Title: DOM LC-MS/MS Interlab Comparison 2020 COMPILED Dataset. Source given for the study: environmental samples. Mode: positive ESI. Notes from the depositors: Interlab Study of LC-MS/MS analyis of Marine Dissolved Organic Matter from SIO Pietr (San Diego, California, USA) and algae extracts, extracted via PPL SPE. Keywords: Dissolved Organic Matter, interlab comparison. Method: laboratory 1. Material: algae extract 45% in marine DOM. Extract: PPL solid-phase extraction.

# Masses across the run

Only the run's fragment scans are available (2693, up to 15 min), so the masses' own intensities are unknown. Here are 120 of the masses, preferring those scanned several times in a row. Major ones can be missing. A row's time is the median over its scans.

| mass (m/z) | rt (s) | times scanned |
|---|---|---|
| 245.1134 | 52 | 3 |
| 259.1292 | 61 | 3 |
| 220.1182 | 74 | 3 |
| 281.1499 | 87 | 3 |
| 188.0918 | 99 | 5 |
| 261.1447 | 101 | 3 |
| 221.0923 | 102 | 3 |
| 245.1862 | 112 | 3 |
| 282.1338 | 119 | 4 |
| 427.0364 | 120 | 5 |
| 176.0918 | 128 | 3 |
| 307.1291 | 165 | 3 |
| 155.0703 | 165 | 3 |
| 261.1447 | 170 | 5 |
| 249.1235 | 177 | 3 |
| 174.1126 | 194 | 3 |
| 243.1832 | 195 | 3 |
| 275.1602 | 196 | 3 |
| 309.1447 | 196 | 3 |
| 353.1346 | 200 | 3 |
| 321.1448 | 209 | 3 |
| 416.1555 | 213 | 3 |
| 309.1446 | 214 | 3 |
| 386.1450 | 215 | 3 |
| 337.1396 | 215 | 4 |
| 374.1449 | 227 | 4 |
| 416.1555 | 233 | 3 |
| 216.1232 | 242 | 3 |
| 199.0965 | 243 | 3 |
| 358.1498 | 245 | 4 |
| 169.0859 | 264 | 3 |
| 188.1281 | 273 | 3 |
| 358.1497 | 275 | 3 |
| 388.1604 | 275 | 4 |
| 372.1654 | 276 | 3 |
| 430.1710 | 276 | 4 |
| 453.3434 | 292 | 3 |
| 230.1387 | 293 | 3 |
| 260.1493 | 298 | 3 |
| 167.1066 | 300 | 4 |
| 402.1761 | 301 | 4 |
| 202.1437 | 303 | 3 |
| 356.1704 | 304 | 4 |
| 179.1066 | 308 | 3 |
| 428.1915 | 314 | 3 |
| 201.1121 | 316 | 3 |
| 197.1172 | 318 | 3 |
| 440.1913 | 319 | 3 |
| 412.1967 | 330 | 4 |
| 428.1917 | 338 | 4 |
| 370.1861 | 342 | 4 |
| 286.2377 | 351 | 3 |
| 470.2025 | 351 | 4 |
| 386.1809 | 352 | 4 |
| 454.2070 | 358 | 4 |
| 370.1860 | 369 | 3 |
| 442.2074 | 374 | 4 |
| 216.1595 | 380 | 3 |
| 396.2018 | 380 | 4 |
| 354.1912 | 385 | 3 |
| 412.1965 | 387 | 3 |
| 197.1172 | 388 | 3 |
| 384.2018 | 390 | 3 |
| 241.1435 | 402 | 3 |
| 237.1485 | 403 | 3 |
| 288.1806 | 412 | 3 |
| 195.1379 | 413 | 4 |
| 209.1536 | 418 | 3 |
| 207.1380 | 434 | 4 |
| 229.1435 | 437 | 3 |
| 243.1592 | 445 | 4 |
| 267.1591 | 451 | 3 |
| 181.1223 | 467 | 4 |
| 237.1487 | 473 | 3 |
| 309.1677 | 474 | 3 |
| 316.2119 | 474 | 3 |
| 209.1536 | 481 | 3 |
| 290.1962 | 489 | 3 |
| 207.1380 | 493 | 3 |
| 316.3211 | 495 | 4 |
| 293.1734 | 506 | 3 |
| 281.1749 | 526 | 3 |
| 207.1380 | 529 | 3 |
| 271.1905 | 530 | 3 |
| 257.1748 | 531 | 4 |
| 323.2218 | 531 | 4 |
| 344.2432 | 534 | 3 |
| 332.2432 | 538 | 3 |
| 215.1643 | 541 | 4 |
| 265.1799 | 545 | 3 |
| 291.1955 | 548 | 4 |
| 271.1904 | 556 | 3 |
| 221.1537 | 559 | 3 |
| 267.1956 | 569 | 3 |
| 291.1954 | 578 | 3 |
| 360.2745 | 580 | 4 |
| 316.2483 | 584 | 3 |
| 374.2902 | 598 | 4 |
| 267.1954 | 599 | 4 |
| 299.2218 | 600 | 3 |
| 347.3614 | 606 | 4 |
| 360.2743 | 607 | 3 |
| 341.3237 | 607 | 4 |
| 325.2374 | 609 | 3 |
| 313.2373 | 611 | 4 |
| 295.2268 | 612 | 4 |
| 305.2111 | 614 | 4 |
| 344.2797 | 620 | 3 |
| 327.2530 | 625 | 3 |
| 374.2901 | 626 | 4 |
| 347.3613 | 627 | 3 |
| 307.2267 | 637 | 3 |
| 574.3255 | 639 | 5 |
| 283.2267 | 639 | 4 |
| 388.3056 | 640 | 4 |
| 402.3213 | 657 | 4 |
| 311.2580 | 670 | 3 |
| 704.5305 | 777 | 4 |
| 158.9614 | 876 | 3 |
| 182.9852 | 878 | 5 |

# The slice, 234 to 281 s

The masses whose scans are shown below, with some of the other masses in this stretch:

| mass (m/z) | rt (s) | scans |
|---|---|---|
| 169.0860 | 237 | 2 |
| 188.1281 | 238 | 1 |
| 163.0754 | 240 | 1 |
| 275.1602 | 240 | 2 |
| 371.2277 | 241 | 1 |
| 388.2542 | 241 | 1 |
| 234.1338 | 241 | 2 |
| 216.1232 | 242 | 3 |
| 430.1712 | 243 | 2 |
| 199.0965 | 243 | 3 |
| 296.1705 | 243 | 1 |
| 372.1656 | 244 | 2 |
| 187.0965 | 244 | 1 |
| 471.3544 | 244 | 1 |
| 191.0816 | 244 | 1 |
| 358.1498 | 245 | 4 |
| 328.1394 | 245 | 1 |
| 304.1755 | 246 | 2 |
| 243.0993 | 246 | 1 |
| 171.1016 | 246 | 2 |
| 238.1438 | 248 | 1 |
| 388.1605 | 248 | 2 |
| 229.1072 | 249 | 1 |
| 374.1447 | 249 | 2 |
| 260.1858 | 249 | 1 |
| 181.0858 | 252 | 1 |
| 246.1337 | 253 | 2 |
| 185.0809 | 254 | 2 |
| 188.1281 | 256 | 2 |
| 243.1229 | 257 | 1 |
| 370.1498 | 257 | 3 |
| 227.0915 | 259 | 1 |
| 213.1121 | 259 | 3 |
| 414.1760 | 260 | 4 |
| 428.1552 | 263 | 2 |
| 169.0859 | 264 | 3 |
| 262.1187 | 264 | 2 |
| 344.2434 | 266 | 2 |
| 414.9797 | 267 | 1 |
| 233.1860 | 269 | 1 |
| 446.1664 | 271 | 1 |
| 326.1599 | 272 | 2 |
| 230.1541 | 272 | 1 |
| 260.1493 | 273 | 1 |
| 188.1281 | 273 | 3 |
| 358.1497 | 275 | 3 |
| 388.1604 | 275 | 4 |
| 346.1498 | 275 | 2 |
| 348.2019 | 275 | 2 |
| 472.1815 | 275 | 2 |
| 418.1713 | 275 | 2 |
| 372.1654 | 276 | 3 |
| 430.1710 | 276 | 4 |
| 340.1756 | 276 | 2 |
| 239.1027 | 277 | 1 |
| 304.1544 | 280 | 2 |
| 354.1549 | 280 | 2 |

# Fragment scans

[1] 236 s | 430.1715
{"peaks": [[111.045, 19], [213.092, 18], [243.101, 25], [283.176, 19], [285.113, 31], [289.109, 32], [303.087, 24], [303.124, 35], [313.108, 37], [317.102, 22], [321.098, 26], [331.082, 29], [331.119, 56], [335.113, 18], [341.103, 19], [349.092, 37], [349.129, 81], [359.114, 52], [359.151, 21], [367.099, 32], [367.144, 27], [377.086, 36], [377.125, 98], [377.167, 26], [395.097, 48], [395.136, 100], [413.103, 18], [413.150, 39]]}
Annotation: Composition C19H28NO10+; not identified further. Confidence 1.00.
Peaks: 111.045: C6H7O2+; 213.092: C14H13O2+; 285.113: C17H17O4+; 303.087: C16H15O6+; 303.124: C17H19O5+; 313.108: C18H17O5+; 317.102: C17H17O6+; 321.098: C16H17O7+; 331.082: C17H15O7+; 331.119: C18H19O6+; 335.113: C17H19O7+; 341.103: C19H17O6+; 349.092: C17H17O8+; 349.129: C18H21O7+; 359.114: C19H19O7+; 377.167: C16H27NO9+•

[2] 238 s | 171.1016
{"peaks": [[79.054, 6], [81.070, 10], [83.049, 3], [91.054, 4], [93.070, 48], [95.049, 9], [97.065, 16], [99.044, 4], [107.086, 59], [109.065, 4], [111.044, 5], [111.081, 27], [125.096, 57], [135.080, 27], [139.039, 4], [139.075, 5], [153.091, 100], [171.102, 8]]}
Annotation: Composition C9H15O3+; not identified further. Confidence 1.00.
Peaks: 79.054: C6H7+ loss of C3H8O3; 81.070: C6H9+ loss of C3H6O3; 91.054: C7H7+; 93.070: C7H9+ loss of C2H6O3; 95.049: C6H7O+ loss of C3H8O2; 97.065: C6H9O+ loss of C3H6O2; 99.044: C5H7O2+ loss of C4H8O; 107.086: C8H11+ loss of CH2O2 + H2O; 109.065: C7H9O+ loss of C2H6O2; 111.044: C6H7O2+ loss of C3H8O; 111.081: C7H11O+ loss of C2H4O2; 125.096: C8H13O+ loss of CH2O2; 135.080: C9H11O+ loss of 2 H2O; 139.075: C8H11O2+ loss of CH4O; 153.091: C9H13O2+ loss of H2O; 171.102: C9H15O3+ (precursor)

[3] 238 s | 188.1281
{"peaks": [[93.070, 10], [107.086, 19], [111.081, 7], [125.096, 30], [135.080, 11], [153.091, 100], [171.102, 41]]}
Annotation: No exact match. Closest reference: gamma-Octanolactone, CCCCC1CCC(=O)O1 ([M+NH4]+ 160.1332), shifted by +27.9949 (+CO). Ion C9H18NO3+, neutral C9H14O3. Treat the relationship as a lead only.
Peaks: 107.086: C8H11+; 111.081: C7H11O+ loss of C2H7NO2; 125.096: C8H13O+ loss of CH5NO2; 135.080: C9H11O+ loss of 2 H2O + NH3; 153.091: C9H13O2+ loss of H2O + NH3; 171.102: C9H15O3+ loss of NH3

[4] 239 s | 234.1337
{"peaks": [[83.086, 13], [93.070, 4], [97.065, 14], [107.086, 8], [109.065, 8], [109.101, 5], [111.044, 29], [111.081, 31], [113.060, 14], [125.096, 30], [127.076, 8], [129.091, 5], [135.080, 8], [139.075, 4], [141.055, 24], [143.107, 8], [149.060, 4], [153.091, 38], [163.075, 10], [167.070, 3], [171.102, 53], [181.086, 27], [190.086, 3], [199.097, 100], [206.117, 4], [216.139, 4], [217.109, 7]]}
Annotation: Composition C10H20NO5+; not identified further. Confidence 1.00.
Peaks: 83.086: C6H11+; 97.065: C6H9O+; 107.086: C8H11+; 109.065: C7H9O+; 109.101: C8H13+; 111.044: C6H7O2+; 111.081: C7H11O+; 113.060: C6H9O2+; 125.096: C8H13O+; 127.076: C7H11O2+; 129.091: C7H13O2+; 135.080: C9H11O+; 141.055: C7H9O3+; 143.107: C8H15O2+ loss of C2H5NO3; 153.091: C9H13O2+; 163.075: C10H11O2+; 171.102: C9H15O3+ loss of CH5NO2; 181.086: C10H13O3+ loss of 2 H2O + NH3; 199.097: C10H15O4+ loss of H2O + NH3

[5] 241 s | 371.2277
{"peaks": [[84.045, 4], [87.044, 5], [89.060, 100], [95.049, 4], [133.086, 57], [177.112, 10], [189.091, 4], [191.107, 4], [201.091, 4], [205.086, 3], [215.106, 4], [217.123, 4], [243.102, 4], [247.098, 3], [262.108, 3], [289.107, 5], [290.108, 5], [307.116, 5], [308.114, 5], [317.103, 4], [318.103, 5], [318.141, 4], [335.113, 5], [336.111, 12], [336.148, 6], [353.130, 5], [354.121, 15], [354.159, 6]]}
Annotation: Tentatively Octaethylene glycol, OCCOCCOCCOCCOCCOCCOCCOCCO (C16H34O9, [M+H]+). Confidence 0.64.
Peaks: 87.044: C4H7O2+; 89.060: C4H9O2+; 95.049: C6H7O+; 133.086: C6H13O3+; 177.112: C8H17O4+; 189.091: C12H13O2+
Chance of each structure for C16H34O9 [M+H]+: 0.64 Octaethylene glycol, OCCOCCOCCOCCOCCOCCOCCOCCO; 0.36 other

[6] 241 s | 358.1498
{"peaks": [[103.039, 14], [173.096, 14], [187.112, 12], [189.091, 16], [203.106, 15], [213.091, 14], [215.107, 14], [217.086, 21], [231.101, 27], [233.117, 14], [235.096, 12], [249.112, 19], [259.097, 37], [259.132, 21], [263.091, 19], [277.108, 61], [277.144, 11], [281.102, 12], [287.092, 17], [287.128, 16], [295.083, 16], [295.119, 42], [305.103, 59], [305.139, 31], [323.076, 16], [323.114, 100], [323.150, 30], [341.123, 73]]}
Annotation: Composition C16H24NO8+; not identified further. Confidence 1.00.
Peaks: 103.039: C4H7O3+; 173.096: C12H13O+; 187.112: C13H15O+; 189.091: C12H13O2+; 203.106: C13H15O2+; 213.091: C14H13O2+; 215.107: C14H15O2+; 217.086: C13H13O3+; 231.101: C14H15O3+; 233.117: C14H17O3+; 235.096: C13H15O4+; 249.112: C14H17O4+; 259.097: C15H15O4+; 263.091: C14H15O5+; 277.108: C15H17O5+; 281.102: C14H17O6+ loss of C2H7NO2; 287.092: C16H15O5+; 305.103: C16H17O6+ loss of 2 H2O + NH3; 323.114: C16H19O7+ loss of H2O + NH3; 341.123: C16H21O8+ loss of NH3

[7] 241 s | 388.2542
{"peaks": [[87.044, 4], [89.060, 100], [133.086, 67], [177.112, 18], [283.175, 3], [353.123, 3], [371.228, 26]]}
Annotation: Elutes with scan 5, and the two masses fit one molecule, C16H34O9, as [M+H]+ there and [M+NH4]+ here. Likely Octaethylene glycol, OCCOCCOCCOCCOCCOCCOCCOCCO (C16H34O9, [M+NH4]+). Confidence 0.76. Likely class: Organooxygen compounds.
Peaks: 87.044: C4H7O2+; 89.060: C4H9O2+ (*CCOCCO); 133.086: C6H13O3+ (*CCOCCOCCO); 177.112: C8H17O4+ (*CCOCCOCCOCCO); 371.228: C16H35O9+ loss of NH3
Chance of each structure for C16H34O9 [M+NH4]+: 0.76 Octaethylene glycol, OCCOCCOCCOCCOCCOCCOCCOCCO; 0.24 other

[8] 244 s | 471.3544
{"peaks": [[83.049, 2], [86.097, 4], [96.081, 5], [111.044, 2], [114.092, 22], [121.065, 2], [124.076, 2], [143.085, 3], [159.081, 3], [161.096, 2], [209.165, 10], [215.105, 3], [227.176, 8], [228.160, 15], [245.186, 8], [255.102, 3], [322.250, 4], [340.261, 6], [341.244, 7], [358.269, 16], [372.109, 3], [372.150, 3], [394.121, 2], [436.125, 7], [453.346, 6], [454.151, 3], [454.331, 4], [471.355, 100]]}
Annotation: Tentatively NCCCCCC(=O)NCCCCCC(=O)NCCCCCC(=O)NCCCCCC(=O)O (C24H46N4O5, [M+H]+). Confidence 0.51.
Peaks: 83.049: C5H7O+; 86.097: C5H12N+; 96.081: C6H10N+; 111.044: C6H7O2+; 114.092: C6H12NO+; 121.065: C8H9O+; 124.076: C7H10NO+; 143.085: C11H11+; 159.081: C11H11O+; 161.096: C11H13O+; 209.165: C12H21N2O+; 215.105: C12H13N3O+•; 227.176: C12H23N2O2+; 228.160: C12H22NO3+; 245.186: C12H25N2O3+; 255.102: C16H15O3+; 341.244: C18H33N2O4+; 471.355: C24H47N4O5+ (precursor)
Chance of each structure for C24H46N4O5 [M+H]+: 0.51 NCCCCCC(=O)NCCCCCC(=O)NCCCCCC(=O)NCCCCCC(=O)O; 0.49 other

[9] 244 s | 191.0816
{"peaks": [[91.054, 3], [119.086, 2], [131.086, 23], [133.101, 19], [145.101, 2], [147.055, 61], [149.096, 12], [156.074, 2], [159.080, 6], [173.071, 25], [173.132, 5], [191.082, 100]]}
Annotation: Tentative composition C10H11N2O2+. Confidence 0.79.
Peaks: 91.054: C7H7+; 147.055: C8H7N2O+ loss of C2H4O; 173.071: C10H9N2O+ loss of H2O; 191.082: C10H11N2O2+ (precursor)

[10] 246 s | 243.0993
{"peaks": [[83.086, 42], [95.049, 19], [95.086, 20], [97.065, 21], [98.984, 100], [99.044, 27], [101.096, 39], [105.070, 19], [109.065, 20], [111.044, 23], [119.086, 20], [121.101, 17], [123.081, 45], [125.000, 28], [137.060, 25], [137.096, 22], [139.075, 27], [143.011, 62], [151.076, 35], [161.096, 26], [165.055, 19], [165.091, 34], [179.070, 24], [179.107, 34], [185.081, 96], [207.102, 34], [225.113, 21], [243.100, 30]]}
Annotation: Tentative composition C13H16NaO3+. This ion alone may not settle the call. Confidence 0.90.
Peaks: 83.086: C6H11+; 95.049: C6H7O+; 95.086: C7H11+; 97.065: C6H9O+; 99.044: C5H7O2+; 101.096: C6H13O+; 105.070: C8H9+; 109.065: C7H9O+; 111.044: C6H7O2+; 119.086: C9H11+; 123.081: C8H11O+; 137.060: C8H9O2+; 137.096: C9H13O+; 139.075: C8H11O2+; 143.011: C7H4NaO2+; 151.076: C9H11O2+ loss of C4H5NaO; 161.096: C11H13O+ loss of C2H3NaO2; 165.055: C9H9O3+ loss of C4H7Na; 165.091: C10H13O2+ loss of C3H3NaO; 179.070: C10H11O3+ loss of C3H5Na; 179.107: C11H15O2+ loss of C2HNaO; 207.102: C12H15O3+ loss of CHNa; 243.100: C13H16NaO3+ (precursor)

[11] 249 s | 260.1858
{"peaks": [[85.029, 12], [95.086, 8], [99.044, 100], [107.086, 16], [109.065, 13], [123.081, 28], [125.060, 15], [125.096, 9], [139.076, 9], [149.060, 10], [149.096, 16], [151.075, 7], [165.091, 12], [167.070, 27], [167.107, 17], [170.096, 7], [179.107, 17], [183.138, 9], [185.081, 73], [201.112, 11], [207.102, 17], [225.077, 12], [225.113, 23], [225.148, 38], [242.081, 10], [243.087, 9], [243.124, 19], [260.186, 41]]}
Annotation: C13H26NO4+; most likely C13H22O4 as [M+NH4]+. No structure assigned. Confidence 0.88.
Peaks: 85.029: C4H5O2+; 95.086: C7H11+; 99.044: C5H7O2+; 107.086: C8H11+; 109.065: C7H9O+; 123.081: C8H11O+; 125.060: C7H9O2+; 125.096: C8H13O+; 139.076: C8H11O2+; 149.096: C10H13O+; 165.091: C10H13O2+; 167.107: C10H15O2+; 179.107: C11H15O2+; 183.138: C11H19O2+ loss of C2H7NO2; 201.112: C10H17O4+ loss of C3H9N; 225.148: C13H21O3+ loss of H2O + NH3; 260.186: C13H26NO4+ (precursor)

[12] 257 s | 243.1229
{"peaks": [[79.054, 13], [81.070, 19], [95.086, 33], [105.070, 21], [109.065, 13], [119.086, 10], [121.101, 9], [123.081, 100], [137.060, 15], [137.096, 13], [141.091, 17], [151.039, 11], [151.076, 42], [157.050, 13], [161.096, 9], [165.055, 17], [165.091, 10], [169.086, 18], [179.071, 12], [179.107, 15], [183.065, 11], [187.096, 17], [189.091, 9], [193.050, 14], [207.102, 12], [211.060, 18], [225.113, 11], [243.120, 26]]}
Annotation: Composition C12H19O5+; not identified further. A better scan would help confirm this. Confidence 0.96.
Peaks: 79.054: C6H7+; 81.070: C6H9+; 95.086: C7H11+; 105.070: C8H9+; 109.065: C7H9O+; 119.086: C9H11+; 123.081: C8H11O+; 137.060: C8H9O2+; 137.096: C9H13O+; 141.091: C8H13O2+; 151.076: C9H11O2+ loss of C3H8O3; 157.050: C7H9O4+ loss of C5H10O; 161.096: C11H13O+; 165.055: C9H9O3+; 165.091: C10H13O2+ loss of C2H6O3; 169.086: C9H13O3+ loss of C3H6O2; 179.071: C10H11O3+; 179.107: C11H15O2+ loss of CH2O2 + H2O; 183.065: C9H11O4+ loss of C3H8O; 187.096: C9H15O4+ loss of C3H4O; 189.091: C12H13O2+ loss of 3 H2O; 207.102: C12H15O3+ loss of 2 H2O; 225.113: C12H17O4+ loss of H2O; 243.120: C12H19O5+ (precursor)

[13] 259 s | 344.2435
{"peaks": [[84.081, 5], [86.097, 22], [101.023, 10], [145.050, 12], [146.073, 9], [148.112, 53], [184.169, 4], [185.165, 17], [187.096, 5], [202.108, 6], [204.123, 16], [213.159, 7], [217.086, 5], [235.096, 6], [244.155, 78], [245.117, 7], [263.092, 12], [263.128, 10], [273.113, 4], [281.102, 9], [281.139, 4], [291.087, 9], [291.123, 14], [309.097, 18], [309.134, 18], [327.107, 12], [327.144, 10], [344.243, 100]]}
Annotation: Tentative composition C18H34NO5+. Confidence 0.55.
Peaks: 84.081: C5H10N+; 86.097: C5H12N+; 101.023: C4H5O3+; 145.050: C6H9O4+; 146.073: C10H10O+•; 148.112: C10H14N+; 184.169: C11H22NO+; 187.096: C9H15O4+; 202.108: C9H16NO4+; 204.123: C9H18NO4+; 244.155: C12H22NO4+; 344.243: C18H34NO5+ (precursor)

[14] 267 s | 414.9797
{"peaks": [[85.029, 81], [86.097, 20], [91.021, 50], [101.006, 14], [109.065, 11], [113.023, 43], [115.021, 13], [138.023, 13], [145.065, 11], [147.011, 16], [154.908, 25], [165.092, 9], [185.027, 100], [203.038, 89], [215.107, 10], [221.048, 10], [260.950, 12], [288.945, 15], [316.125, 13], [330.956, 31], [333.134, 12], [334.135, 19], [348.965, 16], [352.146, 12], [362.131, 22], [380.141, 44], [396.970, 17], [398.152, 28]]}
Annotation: Precursor loses H2O to 396.970. Small ions: 113.023 C5H5O3+, 109.065 C7H9O+, 86.097 C5H12N+, 85.029 C4H5O2+.

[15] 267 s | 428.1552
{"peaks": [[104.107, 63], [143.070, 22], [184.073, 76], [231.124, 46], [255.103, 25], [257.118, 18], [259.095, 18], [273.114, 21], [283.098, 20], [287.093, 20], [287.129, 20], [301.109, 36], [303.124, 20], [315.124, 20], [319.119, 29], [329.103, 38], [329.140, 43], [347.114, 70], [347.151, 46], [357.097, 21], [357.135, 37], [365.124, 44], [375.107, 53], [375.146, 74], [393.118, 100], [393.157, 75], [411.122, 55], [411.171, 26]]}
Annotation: Precursor loses H2O + NH3 to 393.118. Small ions: 143.070 C7H11O3+, 104.107 C5H14NO+.

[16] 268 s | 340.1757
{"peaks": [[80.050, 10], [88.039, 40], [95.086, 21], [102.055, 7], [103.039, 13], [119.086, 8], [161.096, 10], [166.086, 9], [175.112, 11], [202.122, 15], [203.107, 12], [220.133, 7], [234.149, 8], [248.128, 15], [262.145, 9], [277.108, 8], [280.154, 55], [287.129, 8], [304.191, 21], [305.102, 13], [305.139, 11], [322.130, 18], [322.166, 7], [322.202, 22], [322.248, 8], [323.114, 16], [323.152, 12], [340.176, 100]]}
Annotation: C17H26NO6+; most likely C17H25NO6 as [M+H]+. No structure assigned. Confidence 0.78.
Peaks: 80.050: C5H6N+; 88.039: C3H6NO2+; 95.086: C7H11+; 102.055: C4H8NO2+; 103.039: C4H7O3+; 119.086: C9H11+; 161.096: C11H13O+; 166.086: C9H12NO2+; 175.112: C12H15O+; 202.122: C13H16NO+; 203.107: C13H15O2+; 220.133: C13H18NO2+; 234.149: C14H20NO2+; 248.128: C14H18NO3+ loss of C3H8O3; 262.145: C15H20NO3+ loss of C2H6O3; 277.108: C15H17O5+; 280.154: C15H22NO4+ loss of C2H4O2; 287.129: C17H19O4+ loss of 2 H2O + NH3; 305.139: C17H21O5+ loss of H2O + NH3; 322.166: C17H24NO5+ loss of H2O; 340.176: C17H26NO6+ (precursor)
Chance of each structure for C17H25NO6 [M+H]+: 0.14 Acetoxycycloheximide, CC(=O)OC1(C)CC(C)C(=O)C(C(O)CC2CC(=O)NC(=O)C2)C1; 0.06 CCCCCCC1=C(CC(=O)OC)C(=O)N(CCCC(=O)O)C1=O; 0.80 other

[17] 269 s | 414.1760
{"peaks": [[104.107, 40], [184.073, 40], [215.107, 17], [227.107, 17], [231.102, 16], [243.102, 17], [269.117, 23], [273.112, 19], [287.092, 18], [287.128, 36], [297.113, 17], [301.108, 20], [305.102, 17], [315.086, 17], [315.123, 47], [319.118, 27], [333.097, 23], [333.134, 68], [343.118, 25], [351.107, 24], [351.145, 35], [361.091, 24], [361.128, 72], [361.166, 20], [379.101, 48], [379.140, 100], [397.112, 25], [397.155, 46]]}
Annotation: Precursor loses H2O + NH3 to 379.140. Candidate ion formulas, none certain: C19H28NO9+, score 0.62. If C19H28NO9+: assigned ions: 379.140 C19H23O8+, 361.128 C19H21O7+, 351.145 C18H23O7+, 351.107 C17H19O8+, 343.118 C19H19O6+, 333.134 C18H21O6+, 333.097 C17H17O7+, 319.118 C17H19O6+, 315.123 C18H19O5+, 315.086 C17H15O6+, 305.102 C16H17O6+, 301.108 C17H17O5+, 297.113 C18H17O4+, 287.128 C17H19O4+, 287.092 C16H15O5+, 273.112 C16H17O4+, 269.117 C17H17O3+, 231.102 C14H15O3+, 227.107 C15H15O2+, 215.107 C14H15O2+.

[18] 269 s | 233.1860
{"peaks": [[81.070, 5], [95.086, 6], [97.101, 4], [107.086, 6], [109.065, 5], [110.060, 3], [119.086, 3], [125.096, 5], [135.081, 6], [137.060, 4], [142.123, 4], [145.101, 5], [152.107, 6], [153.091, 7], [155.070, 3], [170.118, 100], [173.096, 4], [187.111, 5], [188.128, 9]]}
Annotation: C11H25N2O3+; most likely C11H21NO3 as [M+NH4]+. No structure assigned. Confidence 0.83.
Peaks: 81.070: C6H9+; 95.086: C7H11+; 107.086: C8H11+; 109.065: C7H9O+; 125.096: C8H13O+; 152.107: C9H14NO+; 170.118: C9H16NO2+; 188.128: C9H18NO3+ loss of C2H7N
Chance of each structure for C11H21NO3 [M+NH4]+: 0.11 ethyl 9-amino-9-oxononanoate, CCOC(=O)CCCCCCCC(N)=O; 0.89 other

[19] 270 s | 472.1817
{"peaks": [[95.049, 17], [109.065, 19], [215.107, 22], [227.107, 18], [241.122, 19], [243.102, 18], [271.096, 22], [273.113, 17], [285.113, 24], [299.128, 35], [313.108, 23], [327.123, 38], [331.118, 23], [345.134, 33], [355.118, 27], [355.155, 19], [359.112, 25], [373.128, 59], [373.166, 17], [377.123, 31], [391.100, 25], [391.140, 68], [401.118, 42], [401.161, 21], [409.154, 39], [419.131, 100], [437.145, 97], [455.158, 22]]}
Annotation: C21H30NO11+; most likely C21H26O11 as [M+NH4]+. No structure assigned. Confidence 0.97.
Peaks: 95.049: C6H7O+; 109.065: C7H9O+; 215.107: C14H15O2+; 227.107: C15H15O2+; 241.122: C16H17O2+; 243.102: C15H15O3+; 273.113: C16H17O4+; 299.128: C18H19O4+; 313.108: C18H17O5+; 327.123: C19H19O5+; 331.118: C18H19O6+; 345.134: C19H21O6+; 355.118: C20H19O6+; 359.112: C19H19O7+; 373.128: C20H21O7+; 377.123: C19H21O8+; 391.140: C20H23O8+; 437.145: C21H25O10+ loss of H2O + NH3

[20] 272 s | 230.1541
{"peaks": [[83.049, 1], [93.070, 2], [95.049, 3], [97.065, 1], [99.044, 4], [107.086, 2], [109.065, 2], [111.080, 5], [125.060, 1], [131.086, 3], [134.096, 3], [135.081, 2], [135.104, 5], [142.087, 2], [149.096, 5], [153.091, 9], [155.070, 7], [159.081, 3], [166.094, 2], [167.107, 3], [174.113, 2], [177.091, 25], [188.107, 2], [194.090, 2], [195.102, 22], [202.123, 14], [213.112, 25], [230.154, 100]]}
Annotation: Tentative composition C15H20NO+.

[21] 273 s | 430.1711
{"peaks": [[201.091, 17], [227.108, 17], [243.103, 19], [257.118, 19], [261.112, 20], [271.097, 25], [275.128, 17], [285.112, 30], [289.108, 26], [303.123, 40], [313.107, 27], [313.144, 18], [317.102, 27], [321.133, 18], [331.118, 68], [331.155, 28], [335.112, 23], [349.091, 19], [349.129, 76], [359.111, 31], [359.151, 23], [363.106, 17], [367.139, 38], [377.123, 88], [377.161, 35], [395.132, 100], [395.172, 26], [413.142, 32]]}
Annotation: C19H28NO10+; most likely C19H24O10 as [M+NH4]+. No structure assigned. Confidence 0.97.
Peaks: 201.091: C13H13O2+; 257.118: C16H17O3+; 261.112: C15H17O4+; 271.097: C16H15O4+; 275.128: C16H19O4+; 285.112: C17H17O4+; 289.108: C16H17O5+; 303.123: C17H19O5+; 313.107: C18H17O5+; 317.102: C17H17O6+; 321.133: C17H21O6+; 331.118: C18H19O6+; 335.112: C17H19O7+; 349.091: C17H17O8+; 349.129: C18H21O7+; 367.139: C18H23O8+ loss of CH5NO2; 377.123: C19H21O8+ loss of 2 H2O + NH3

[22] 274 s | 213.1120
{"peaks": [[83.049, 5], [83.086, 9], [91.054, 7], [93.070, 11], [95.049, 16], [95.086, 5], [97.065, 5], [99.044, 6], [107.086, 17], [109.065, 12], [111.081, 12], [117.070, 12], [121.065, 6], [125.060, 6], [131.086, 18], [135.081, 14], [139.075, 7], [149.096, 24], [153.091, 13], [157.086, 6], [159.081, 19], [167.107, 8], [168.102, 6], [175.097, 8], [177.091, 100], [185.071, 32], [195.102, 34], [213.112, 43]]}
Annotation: C11H17O4+; most likely C11H16O4 as [M+H]+. No structure assigned. Confidence 0.79.
Peaks: 83.049: C5H7O+; 83.086: C6H11+; 91.054: C7H7+; 93.070: C7H9+; 95.049: C6H7O+; 95.086: C7H11+; 97.065: C6H9O+; 99.044: C5H7O2+; 107.086: C8H11+; 109.065: C7H9O+; 111.081: C7H11O+; 117.070: C9H9+; 121.065: C8H9O+ loss of C3H8O3; 125.060: C7H9O2+ loss of C4H8O2; 131.086: C10H11+; 135.081: C9H11O+ loss of C2H6O3; 139.075: C8H11O2+ loss of C3H6O2; 149.096: C10H13O+ loss of CH2O2 + H2O; 153.091: C9H13O2+ loss of C2H4O2; 157.086: C8H13O3+ loss of C3H4O; 159.081: C11H11O+ loss of 3 H2O; 167.107: C10H15O2+ loss of CH2O2; 175.097: C8H15O4+ loss of C3H2; 177.091: C11H13O2+ loss of 2 H2O; 195.102: C11H15O3+ loss of H2O; 213.112: C11H17O4+ (precursor)
Chance of each structure for C11H16O4 [M+H]+: 0.27 1-(2-methyl-5-oxooxolan-2-yl)hexane-2,5-dione, CC(=O)CCC(=O)CC1(C)CCC(=O)O1; 0.04 4-[(2-methyl-5-oxooxolan-2-yl)methyl]pent-4-enoic acid, C=C(CCC(=O)O)CC1(C)CCC(=O)O1; 0.69 other

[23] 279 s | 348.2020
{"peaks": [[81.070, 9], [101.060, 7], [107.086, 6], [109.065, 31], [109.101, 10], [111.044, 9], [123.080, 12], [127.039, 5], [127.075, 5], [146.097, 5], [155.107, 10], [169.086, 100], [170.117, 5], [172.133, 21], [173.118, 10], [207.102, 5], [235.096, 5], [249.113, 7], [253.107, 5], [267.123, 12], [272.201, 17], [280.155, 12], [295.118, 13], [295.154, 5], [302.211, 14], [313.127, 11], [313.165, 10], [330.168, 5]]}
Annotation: Tentative composition C16H30NO7+. Confidence 0.84.
Peaks: 81.070: C6H9+; 101.060: C5H9O2+; 107.086: C8H11+; 109.065: C7H9O+; 109.101: C8H13+; 111.044: C6H7O2+; 123.080: C8H11O+; 127.039: C6H7O3+; 127.075: C7H11O2+; 155.107: C9H15O2+; 169.086: C9H13O3+; 170.117: C9H16NO2+; 172.133: C9H18NO2+; 173.118: C9H17O3+; 235.096: C13H15O4+; 253.107: C13H17O5+; 267.123: C14H19O5+; 280.155: C15H22NO4+; 295.154: C16H23O5+ loss of 2 H2O + NH3; 313.165: C16H25O6+ loss of H2O + NH3

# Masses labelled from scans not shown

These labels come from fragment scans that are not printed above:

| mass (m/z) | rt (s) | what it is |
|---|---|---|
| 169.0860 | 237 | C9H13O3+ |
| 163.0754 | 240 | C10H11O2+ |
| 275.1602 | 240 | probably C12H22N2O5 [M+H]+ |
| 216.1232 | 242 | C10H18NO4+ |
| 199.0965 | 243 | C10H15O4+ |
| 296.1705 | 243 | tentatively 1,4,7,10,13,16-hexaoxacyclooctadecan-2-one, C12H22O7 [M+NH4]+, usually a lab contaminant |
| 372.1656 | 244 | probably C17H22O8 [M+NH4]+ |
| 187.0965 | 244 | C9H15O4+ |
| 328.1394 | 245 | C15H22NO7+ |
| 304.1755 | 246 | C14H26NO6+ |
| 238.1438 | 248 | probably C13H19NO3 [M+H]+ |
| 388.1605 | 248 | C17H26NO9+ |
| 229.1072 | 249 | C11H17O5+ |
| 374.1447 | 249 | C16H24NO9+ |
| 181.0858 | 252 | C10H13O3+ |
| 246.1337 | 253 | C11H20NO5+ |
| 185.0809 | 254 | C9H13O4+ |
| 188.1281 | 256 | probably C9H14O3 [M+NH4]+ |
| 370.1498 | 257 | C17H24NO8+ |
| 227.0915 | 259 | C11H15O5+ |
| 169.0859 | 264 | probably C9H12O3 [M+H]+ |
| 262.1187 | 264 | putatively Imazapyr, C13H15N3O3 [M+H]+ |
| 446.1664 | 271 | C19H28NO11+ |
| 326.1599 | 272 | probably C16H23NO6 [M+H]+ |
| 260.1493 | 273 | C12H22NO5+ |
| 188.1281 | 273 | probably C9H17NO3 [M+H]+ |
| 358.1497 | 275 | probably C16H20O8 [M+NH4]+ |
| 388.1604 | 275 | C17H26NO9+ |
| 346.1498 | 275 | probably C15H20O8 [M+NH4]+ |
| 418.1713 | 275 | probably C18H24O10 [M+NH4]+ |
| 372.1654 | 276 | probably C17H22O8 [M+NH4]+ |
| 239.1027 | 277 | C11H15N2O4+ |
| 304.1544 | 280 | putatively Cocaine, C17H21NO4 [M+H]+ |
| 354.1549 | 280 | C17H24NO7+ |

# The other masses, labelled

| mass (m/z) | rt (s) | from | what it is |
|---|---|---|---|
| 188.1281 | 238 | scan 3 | probably C9H14O3 [M+NH4]+ |
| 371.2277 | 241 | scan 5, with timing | probably [M+H]+ of the molecule that gives 388.2542 (likely Octaethylene glycol), usually a lab contaminant |
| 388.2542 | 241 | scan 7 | likely Octaethylene glycol, C16H34O9 [M+NH4]+, usually a lab contaminant |
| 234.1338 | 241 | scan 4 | C10H20NO5+ |
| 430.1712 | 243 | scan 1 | C19H28NO10+ |
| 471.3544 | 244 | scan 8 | tentatively NCCCCCC(=O)NCCCCCC(=O)NCCCCCC(=O)NCCCCCC(=O)O, C24H46N4O5 [M+H]+, usually a lab contaminant |
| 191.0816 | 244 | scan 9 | tentatively C10H11N2O2+ |
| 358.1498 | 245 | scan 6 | C16H24NO8+ |
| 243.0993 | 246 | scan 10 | tentatively C13H16NaO3+ |
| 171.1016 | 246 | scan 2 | C9H15O3+ |
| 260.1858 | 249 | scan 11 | probably C13H22O4 [M+NH4]+ |
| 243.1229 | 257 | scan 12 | probably C12H19O5+ |
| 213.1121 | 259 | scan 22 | probably C11H16O4 [M+H]+ |
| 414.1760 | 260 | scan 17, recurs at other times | unlabelled (perhaps background, or a peak's tail) |
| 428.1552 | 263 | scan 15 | unlabelled |
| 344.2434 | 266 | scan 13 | tentatively C18H34NO5+ |
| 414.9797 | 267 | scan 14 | unlabelled |
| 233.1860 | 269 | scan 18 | probably C11H21NO3 [M+NH4]+ |
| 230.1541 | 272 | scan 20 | tentatively C15H20NO+ |
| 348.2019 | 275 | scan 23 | tentatively C16H30NO7+ |
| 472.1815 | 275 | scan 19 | probably C21H26O11 [M+NH4]+ |
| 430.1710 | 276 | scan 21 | probably C19H24O10 [M+NH4]+ |
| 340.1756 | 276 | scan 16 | probably C17H25NO6 [M+H]+ |

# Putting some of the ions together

- At 241 s, 2 masses probably come from one molecule, likely Octaethylene glycol (C16H34O9), usually a lab contaminant: 388.2542 [M+NH4]+ and 371.2277 [M+H]+.